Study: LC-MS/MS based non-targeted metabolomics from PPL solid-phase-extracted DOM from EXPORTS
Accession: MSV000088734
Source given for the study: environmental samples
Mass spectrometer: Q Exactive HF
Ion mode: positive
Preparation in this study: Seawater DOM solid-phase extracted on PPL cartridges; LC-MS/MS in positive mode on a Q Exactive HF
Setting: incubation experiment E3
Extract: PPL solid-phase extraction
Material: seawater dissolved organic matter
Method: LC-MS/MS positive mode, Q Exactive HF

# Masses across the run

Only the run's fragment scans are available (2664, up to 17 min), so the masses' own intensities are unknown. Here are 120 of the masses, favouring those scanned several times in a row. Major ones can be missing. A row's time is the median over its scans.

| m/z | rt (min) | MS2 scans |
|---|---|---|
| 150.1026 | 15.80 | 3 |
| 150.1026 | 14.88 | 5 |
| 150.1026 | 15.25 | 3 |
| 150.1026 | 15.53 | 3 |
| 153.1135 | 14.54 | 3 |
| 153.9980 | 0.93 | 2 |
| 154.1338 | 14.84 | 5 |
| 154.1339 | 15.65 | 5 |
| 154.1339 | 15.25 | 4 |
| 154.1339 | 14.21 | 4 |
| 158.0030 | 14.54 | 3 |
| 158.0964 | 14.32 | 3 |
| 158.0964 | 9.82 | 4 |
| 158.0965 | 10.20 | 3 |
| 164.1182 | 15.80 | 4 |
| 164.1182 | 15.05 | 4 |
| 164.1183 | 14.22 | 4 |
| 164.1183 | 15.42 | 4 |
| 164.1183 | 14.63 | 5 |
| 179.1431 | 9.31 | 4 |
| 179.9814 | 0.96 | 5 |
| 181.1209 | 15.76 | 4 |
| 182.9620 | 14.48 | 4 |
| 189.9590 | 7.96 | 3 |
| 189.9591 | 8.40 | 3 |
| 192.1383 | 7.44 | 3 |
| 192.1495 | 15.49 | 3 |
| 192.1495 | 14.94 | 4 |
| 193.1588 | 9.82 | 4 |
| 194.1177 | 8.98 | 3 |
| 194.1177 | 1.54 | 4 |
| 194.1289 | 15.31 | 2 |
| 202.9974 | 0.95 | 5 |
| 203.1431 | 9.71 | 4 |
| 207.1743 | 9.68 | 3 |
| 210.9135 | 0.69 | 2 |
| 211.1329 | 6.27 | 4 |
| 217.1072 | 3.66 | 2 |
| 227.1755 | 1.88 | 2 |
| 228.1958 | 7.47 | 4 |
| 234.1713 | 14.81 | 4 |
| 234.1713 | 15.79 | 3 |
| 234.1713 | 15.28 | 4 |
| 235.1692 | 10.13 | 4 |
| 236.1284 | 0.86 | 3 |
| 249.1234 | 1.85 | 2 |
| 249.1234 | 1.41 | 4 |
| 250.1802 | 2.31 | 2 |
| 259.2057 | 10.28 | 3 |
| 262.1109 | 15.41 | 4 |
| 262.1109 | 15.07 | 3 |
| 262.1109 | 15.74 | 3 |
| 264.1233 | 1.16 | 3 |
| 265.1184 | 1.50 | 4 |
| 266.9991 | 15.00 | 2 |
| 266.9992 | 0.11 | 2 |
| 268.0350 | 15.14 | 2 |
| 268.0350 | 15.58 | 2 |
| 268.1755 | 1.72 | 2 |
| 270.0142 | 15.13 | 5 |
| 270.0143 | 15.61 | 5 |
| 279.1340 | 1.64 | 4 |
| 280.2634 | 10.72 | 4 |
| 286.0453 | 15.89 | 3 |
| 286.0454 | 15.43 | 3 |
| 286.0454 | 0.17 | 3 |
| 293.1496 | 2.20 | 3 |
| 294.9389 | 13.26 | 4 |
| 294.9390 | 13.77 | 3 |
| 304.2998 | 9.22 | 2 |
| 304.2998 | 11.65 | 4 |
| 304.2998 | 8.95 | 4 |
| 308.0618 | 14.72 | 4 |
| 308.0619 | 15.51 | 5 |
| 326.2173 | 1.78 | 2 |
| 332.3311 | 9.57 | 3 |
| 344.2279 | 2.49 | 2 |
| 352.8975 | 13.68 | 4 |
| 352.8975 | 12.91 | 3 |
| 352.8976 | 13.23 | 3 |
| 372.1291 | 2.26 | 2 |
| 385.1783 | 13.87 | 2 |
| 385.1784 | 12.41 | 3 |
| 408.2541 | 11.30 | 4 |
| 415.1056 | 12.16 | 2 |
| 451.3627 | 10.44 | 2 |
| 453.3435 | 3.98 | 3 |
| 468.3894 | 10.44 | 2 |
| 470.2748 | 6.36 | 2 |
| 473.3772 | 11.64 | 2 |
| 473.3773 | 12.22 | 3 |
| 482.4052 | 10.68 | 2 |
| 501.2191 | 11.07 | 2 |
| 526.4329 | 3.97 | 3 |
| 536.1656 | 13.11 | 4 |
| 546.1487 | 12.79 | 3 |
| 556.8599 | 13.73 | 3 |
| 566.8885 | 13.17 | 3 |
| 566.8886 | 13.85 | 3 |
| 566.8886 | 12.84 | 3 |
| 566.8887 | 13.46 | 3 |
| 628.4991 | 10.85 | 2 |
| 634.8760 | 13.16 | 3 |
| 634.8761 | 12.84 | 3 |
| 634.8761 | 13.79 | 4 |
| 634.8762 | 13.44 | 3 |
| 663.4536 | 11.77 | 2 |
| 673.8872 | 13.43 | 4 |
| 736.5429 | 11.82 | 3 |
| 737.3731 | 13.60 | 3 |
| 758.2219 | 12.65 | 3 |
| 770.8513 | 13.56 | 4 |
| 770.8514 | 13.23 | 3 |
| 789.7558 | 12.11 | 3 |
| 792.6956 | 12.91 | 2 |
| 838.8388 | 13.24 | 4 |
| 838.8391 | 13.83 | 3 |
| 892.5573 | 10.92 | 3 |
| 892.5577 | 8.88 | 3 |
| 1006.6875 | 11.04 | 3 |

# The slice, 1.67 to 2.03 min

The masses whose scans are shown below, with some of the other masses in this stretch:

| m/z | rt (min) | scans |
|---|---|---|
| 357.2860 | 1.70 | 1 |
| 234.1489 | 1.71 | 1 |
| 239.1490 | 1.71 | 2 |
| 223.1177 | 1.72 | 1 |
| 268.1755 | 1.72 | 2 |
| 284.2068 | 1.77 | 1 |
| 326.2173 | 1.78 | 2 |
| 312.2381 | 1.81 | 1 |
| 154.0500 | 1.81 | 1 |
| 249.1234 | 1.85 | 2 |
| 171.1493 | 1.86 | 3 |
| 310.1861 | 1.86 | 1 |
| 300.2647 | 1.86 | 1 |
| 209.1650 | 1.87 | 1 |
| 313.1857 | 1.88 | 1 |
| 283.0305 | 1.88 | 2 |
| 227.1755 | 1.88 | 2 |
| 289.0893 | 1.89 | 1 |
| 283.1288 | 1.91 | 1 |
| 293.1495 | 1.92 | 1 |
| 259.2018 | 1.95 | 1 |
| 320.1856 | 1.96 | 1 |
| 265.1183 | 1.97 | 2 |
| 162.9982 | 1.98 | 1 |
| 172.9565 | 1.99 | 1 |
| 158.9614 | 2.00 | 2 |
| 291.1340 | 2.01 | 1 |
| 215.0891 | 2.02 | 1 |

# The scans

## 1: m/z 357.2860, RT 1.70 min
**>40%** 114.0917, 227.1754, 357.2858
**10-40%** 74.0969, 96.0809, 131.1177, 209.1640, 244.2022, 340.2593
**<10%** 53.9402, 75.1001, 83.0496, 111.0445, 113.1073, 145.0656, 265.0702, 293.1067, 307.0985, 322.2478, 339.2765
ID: C18H37N4O3+; most likely C18H36N4O3 as [M+H]+. No structure assigned.
Ranked candidates for C18H36N4O3 [M+H]+:
  NCCCCCC(=O)NCCCCCC(=O)NCCCCCC(N)=O (in silico), p=21%
  not listed, p=79%
Peak assignments:
  357.2858 C18H37N4O3+ (precursor)
  339.2765 C18H35N4O2+ (H2O lost)
  244.2022 C12H26N3O2+ (C6H11NO lost)
  227.1754 C12H23N2O2+ (C6H14N2O lost)
  145.0656 C10H9O+
  131.1177 C6H15N2O+
  114.0917 C6H12NO+
  113.1073 C6H13N2+
  111.0445 C6H7O2+
  96.0809 C6H10N+
  83.0496 C5H7O+
  74.0969 C4H12N+

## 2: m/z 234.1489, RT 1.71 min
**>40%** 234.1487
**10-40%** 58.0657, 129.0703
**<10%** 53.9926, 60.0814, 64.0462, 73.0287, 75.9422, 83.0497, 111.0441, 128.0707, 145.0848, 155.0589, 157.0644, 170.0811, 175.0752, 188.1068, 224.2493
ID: The ion is C14H20NO2+.
Peak assignments:
  234.1487 C14H20NO2+ (precursor)
  188.1068 C12H14NO+ (C2H6O lost)
  175.0752 C11H11O2+ (C3H9N lost)
  157.0644 C11H9O+
  129.0703 C10H9+ (C4H11NO2 lost)
  128.0707 C6H10NO2+ (C8H10 lost)
  111.0441 C6H7O2+ (C8H13N lost)
  83.0497 C5H7O+ (C9H13NO lost)
  73.0287 C3H5O2+ (C11H15N lost)
  60.0814 C3H10N+ (C11H10O2 lost)
  58.0657 C3H8N+ (C11H12O2 lost)

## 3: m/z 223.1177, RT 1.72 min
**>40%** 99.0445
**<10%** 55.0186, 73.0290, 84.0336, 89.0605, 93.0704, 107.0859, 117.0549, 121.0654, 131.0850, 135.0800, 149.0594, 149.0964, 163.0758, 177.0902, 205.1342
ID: C9H19O6+; most likely C9H18O6 as [M+H]+. No structure assigned.
Ranked candidates for C9H18O6 [M+H]+:
  O=C(CCOCCOCCO)OCCO (in silico), p=7%
  O=C(CCO)OCCOCCOCCO (in silico), p=7%
  2-[1,1-bis(2-hydroxyethoxy)prop-1-en-2-yloxy]ethanol, CC(OCCO)=C(OCCO)OCCO, p=5%
  not listed, p=81%
Peak assignments:
  99.0445 C5H7O2+
  89.0605 C4H9O2+ (C5H10O4 lost)
  73.0290 C3H5O2+ (C6H14O4 lost)
  55.0186 C3H3O+

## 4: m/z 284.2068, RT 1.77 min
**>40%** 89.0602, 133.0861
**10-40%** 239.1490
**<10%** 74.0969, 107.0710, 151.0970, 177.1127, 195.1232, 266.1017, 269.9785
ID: [M+NH4]+ of C12H26O6; best candidate, uncertain: 3,6,9,12,15-Pentaoxaheptadecan-1-ol, CCOCCOCCOCCOCCOCCO. Class: Organooxygen compounds.
Ranked candidates for C12H26O6 [M+NH4]+:
  3,6,9,12,15-Pentaoxaheptadecan-1-ol, CCOCCOCCOCCOCCOCCO, p=54%
  not listed, p=46%
Peak assignments:
  239.1490 C10H23O6+ (C2H7N lost)
  195.1232 C8H19O5+ (C4H11NO lost)
  133.0861 C6H13O3+
  89.0602 C4H9O2+

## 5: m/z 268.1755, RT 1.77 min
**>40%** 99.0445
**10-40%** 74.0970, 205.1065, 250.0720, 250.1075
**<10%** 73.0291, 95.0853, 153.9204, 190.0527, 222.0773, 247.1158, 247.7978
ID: Low-mass fragments fit 74.0970 C4H12N+. Ranked ion formulas (unconfirmed): C11H26NO6+ 0.38. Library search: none.

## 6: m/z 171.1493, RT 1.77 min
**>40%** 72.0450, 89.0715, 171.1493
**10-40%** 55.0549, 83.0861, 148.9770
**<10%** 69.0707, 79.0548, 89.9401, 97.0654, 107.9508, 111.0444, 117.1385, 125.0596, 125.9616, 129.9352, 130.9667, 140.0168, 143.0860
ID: C9H19N2O+; most likely C9H18N2O as [M+H]+. No structure assigned.
Ranked candidates for C9H18N2O [M+H]+:
  3-Cyclohexyl-1,1-dimethylurea, CN(C)C(=O)NC1CCCCC1, p=14%
  not listed, p=86%
Peak assignments:
  171.1493 C9H19N2O+ (precursor)
  89.0715 C3H9N2O+ (C6H10 lost)
  83.0861 C6H11+ (C3H8N2O lost)
  72.0450 C3H6NO+ (C6H13N lost)
  55.0549 C4H7+ (C5H12N2O lost)

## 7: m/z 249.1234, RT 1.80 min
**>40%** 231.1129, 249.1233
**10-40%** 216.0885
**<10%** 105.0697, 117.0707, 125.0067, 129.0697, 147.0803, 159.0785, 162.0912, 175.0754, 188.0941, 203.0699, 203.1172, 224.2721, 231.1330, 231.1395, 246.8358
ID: C13H17N2O3+; most likely C13H16N2O3 as [M+H]+. No structure assigned.
Ranked candidates for C13H16N2O3 [M+H]+:
  CC1=C(N2CC2)C(=O)C(CCO)=C(N2CC2)C1=O, p=7%
  Cc1c(CO)c2c(n1C)C(=O)C=C(N(C)C)C2=O, p=7%
  not listed, p=86%
Peak assignments:
  249.1233 C13H17N2O3+ (precursor)
  231.1129 C13H15N2O2+ (H2O lost)
  147.0803 C10H11O+ (C3H6N2O2 lost)

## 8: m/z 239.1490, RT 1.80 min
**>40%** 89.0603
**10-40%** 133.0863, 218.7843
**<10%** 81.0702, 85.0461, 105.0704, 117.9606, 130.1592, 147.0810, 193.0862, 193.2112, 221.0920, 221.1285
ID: Tentative composition C10H23O6+. Possibly formed in the source.
Peak assignments:
  133.0863 C6H13O3+ (C4H10O3 lost)
  105.0704 C8H9+
  89.0603 C4H9O2+ (C6H14O4 lost)

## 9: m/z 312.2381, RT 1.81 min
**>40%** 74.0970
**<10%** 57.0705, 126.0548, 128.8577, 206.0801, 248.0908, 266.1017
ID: Low-mass fragments fit 74.0970 C4H12N+, 57.0705 C4H9+. No confident formula. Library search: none.

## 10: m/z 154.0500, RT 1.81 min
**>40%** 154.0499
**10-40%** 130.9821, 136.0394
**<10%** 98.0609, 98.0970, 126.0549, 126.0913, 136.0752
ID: C7H8NO3+; most likely C7H7NO3 as [M+H]+. No structure assigned.
Ranked candidates for C7H7NO3 [M+H]+:
  3-Hydroxyanthranilic acid, Nc1c(O)cccc1C(=O)O, p=14%
  not listed, p=86%
Peak assignments:
  154.0499 C7H8NO3+ (precursor)
  136.0394 C7H6NO2+ (H2O lost)
  126.0549 C6H8NO2+ (CO lost)
  98.0609 C5H8NO+ (C2O2 lost)

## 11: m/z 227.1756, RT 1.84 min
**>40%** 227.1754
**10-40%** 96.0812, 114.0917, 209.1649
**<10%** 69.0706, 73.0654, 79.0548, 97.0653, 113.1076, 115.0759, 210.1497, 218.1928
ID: The ion is C12H23N2O2+.
Peak assignments:
  227.1754 C12H23N2O2+ (precursor)
  209.1649 C12H21N2O+ (H2O lost)
  115.0759 C6H11O2+ (C6H12N2 lost)
  114.0917 C6H12NO+ (C6H11NO lost)
  113.1076 C6H13N2+ (C6H10O2 lost)
  97.0653 C6H9O+ (C6H14N2O lost)
  96.0812 C6H10N+ (C6H13NO2 lost)
  79.0548 C6H7+ (C6H16N2O2 lost)
  69.0706 C5H9+ (C7H14N2O2 lost)

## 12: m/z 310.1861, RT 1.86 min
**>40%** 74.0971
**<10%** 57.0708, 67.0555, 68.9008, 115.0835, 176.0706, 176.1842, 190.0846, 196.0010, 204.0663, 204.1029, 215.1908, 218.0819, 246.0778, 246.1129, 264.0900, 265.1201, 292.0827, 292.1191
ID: Low-mass fragments fit 74.0971 C4H12N+. Ranked ion formulas (unconfirmed): C13H28NO7+ 0.11. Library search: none.

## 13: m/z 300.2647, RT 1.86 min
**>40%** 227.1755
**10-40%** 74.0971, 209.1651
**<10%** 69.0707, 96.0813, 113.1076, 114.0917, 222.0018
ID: Tentative composition C16H34N3O2+.
Peak assignments:
  227.1755 C12H23N2O2+ (C4H11N lost)
  114.0917 C6H12NO+ (C10H22N2O lost)
  96.0813 C6H10N+
  74.0971 C4H12N+

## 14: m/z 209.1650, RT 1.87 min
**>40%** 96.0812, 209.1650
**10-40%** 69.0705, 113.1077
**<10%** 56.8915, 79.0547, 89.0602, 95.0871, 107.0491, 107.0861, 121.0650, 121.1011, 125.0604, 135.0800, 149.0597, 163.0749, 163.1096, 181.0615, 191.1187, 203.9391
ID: The ion is C12H21N2O+.
Ranked candidates for C12H20N2O [M+H]+:
  1-(3,4,5,6-tetrahydro-2H-azepin-7-yl)azepan-2-one, O=C1CCCCCN1C1=NCCCCC1, p=12%
  not listed, p=88%
Peak assignments:
  209.1650 C12H21N2O+ (precursor)
  135.0800 C9H11O+ (C3H10N2 lost)
  113.1077 C6H13N2+ (C6H8O lost)
  107.0861 C8H11+ (C4H10N2O lost)
  96.0812 C6H10N+ (C6H11NO lost)
  79.0547 C6H7+ (C6H14N2O lost)
  69.0705 C5H9+ (C7H12N2O lost)

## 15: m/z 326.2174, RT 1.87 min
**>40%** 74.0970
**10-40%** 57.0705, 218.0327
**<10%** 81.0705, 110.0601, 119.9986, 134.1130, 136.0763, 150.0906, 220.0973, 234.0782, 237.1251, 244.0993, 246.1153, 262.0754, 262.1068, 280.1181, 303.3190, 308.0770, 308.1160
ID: Low-mass fragments fit 74.0970 C4H12N+. Ranked ion formulas (unconfirmed): C14H32NO7+ 0.22. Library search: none.

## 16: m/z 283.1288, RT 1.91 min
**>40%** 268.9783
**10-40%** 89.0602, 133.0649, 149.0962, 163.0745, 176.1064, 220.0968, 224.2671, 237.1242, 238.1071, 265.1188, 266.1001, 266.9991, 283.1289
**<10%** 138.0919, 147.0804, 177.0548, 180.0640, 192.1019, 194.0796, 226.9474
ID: Tentative composition C13H19N2O5+.

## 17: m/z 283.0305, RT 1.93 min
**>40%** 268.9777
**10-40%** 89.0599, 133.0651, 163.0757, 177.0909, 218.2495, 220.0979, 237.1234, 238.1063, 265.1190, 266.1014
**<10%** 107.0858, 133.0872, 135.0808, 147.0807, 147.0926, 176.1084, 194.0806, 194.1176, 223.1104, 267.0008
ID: No confident formula. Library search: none.

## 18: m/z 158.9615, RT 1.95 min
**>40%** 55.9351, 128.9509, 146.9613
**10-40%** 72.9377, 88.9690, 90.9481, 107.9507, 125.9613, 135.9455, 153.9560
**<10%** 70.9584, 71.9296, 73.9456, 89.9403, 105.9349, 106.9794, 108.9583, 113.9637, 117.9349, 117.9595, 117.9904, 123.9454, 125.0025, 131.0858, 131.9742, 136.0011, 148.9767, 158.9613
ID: Reads as salt cluster ion.

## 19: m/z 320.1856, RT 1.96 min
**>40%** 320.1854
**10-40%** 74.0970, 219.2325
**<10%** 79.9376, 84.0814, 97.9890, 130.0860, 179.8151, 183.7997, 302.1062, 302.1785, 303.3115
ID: Tentative composition C18H26NO4+.

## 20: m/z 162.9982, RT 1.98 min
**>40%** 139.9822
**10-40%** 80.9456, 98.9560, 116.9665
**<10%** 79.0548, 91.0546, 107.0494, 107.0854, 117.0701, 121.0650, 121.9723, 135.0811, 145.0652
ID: Reads as inorganic or metal-containing ion.

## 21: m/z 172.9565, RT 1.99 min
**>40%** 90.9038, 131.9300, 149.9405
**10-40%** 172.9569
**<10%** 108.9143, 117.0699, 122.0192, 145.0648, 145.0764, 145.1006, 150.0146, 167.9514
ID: Reads as inorganic or metal-containing ion.

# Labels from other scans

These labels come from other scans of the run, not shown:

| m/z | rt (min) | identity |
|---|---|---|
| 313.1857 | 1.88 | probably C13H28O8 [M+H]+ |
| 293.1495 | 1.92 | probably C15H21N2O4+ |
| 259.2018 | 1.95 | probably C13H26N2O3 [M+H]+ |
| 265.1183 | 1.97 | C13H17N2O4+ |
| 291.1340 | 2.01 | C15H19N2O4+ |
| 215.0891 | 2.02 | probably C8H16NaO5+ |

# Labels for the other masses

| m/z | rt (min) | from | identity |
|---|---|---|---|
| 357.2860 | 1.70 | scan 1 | probably C18H36N4O3 [M+H]+ |
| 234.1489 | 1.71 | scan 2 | C14H20NO2+ |
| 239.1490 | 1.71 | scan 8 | tentatively C10H23O6+ |
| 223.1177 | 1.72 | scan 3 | probably C9H18O6 [M+H]+ |
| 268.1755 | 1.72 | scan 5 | no label |
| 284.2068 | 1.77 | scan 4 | tentatively 3,6,9,12,15-Pentaoxaheptadecan-1-ol, C12H26O6 [M+NH4]+, usually a lab contaminant |
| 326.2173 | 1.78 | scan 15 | no label |
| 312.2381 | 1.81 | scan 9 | no label |
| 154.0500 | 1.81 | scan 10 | probably C7H7NO3 [M+H]+ |
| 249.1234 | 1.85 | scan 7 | probably C13H16N2O3 [M+H]+ |
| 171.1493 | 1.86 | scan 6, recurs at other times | probably C9H18N2O [M+H]+ (perhaps background, or a peak's tail) |
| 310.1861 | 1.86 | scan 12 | no label |
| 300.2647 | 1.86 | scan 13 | tentatively C16H34N3O2+ |
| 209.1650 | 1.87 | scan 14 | C12H21N2O+ |
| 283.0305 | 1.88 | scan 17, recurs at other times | no label (perhaps background, or a peak's tail) |
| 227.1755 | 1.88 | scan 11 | C12H23N2O2+ |
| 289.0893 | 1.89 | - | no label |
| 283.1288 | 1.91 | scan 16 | tentatively C13H19N2O5+ |
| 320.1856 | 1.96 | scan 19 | tentatively C18H26NO4+ |
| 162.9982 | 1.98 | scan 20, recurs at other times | probably an inorganic or metal-containing ion (perhaps background, or a peak's tail) |
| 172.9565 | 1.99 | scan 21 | probably an inorganic or metal-containing ion |
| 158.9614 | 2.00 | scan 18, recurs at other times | probably a salt cluster ion (perhaps background, or a peak's tail) |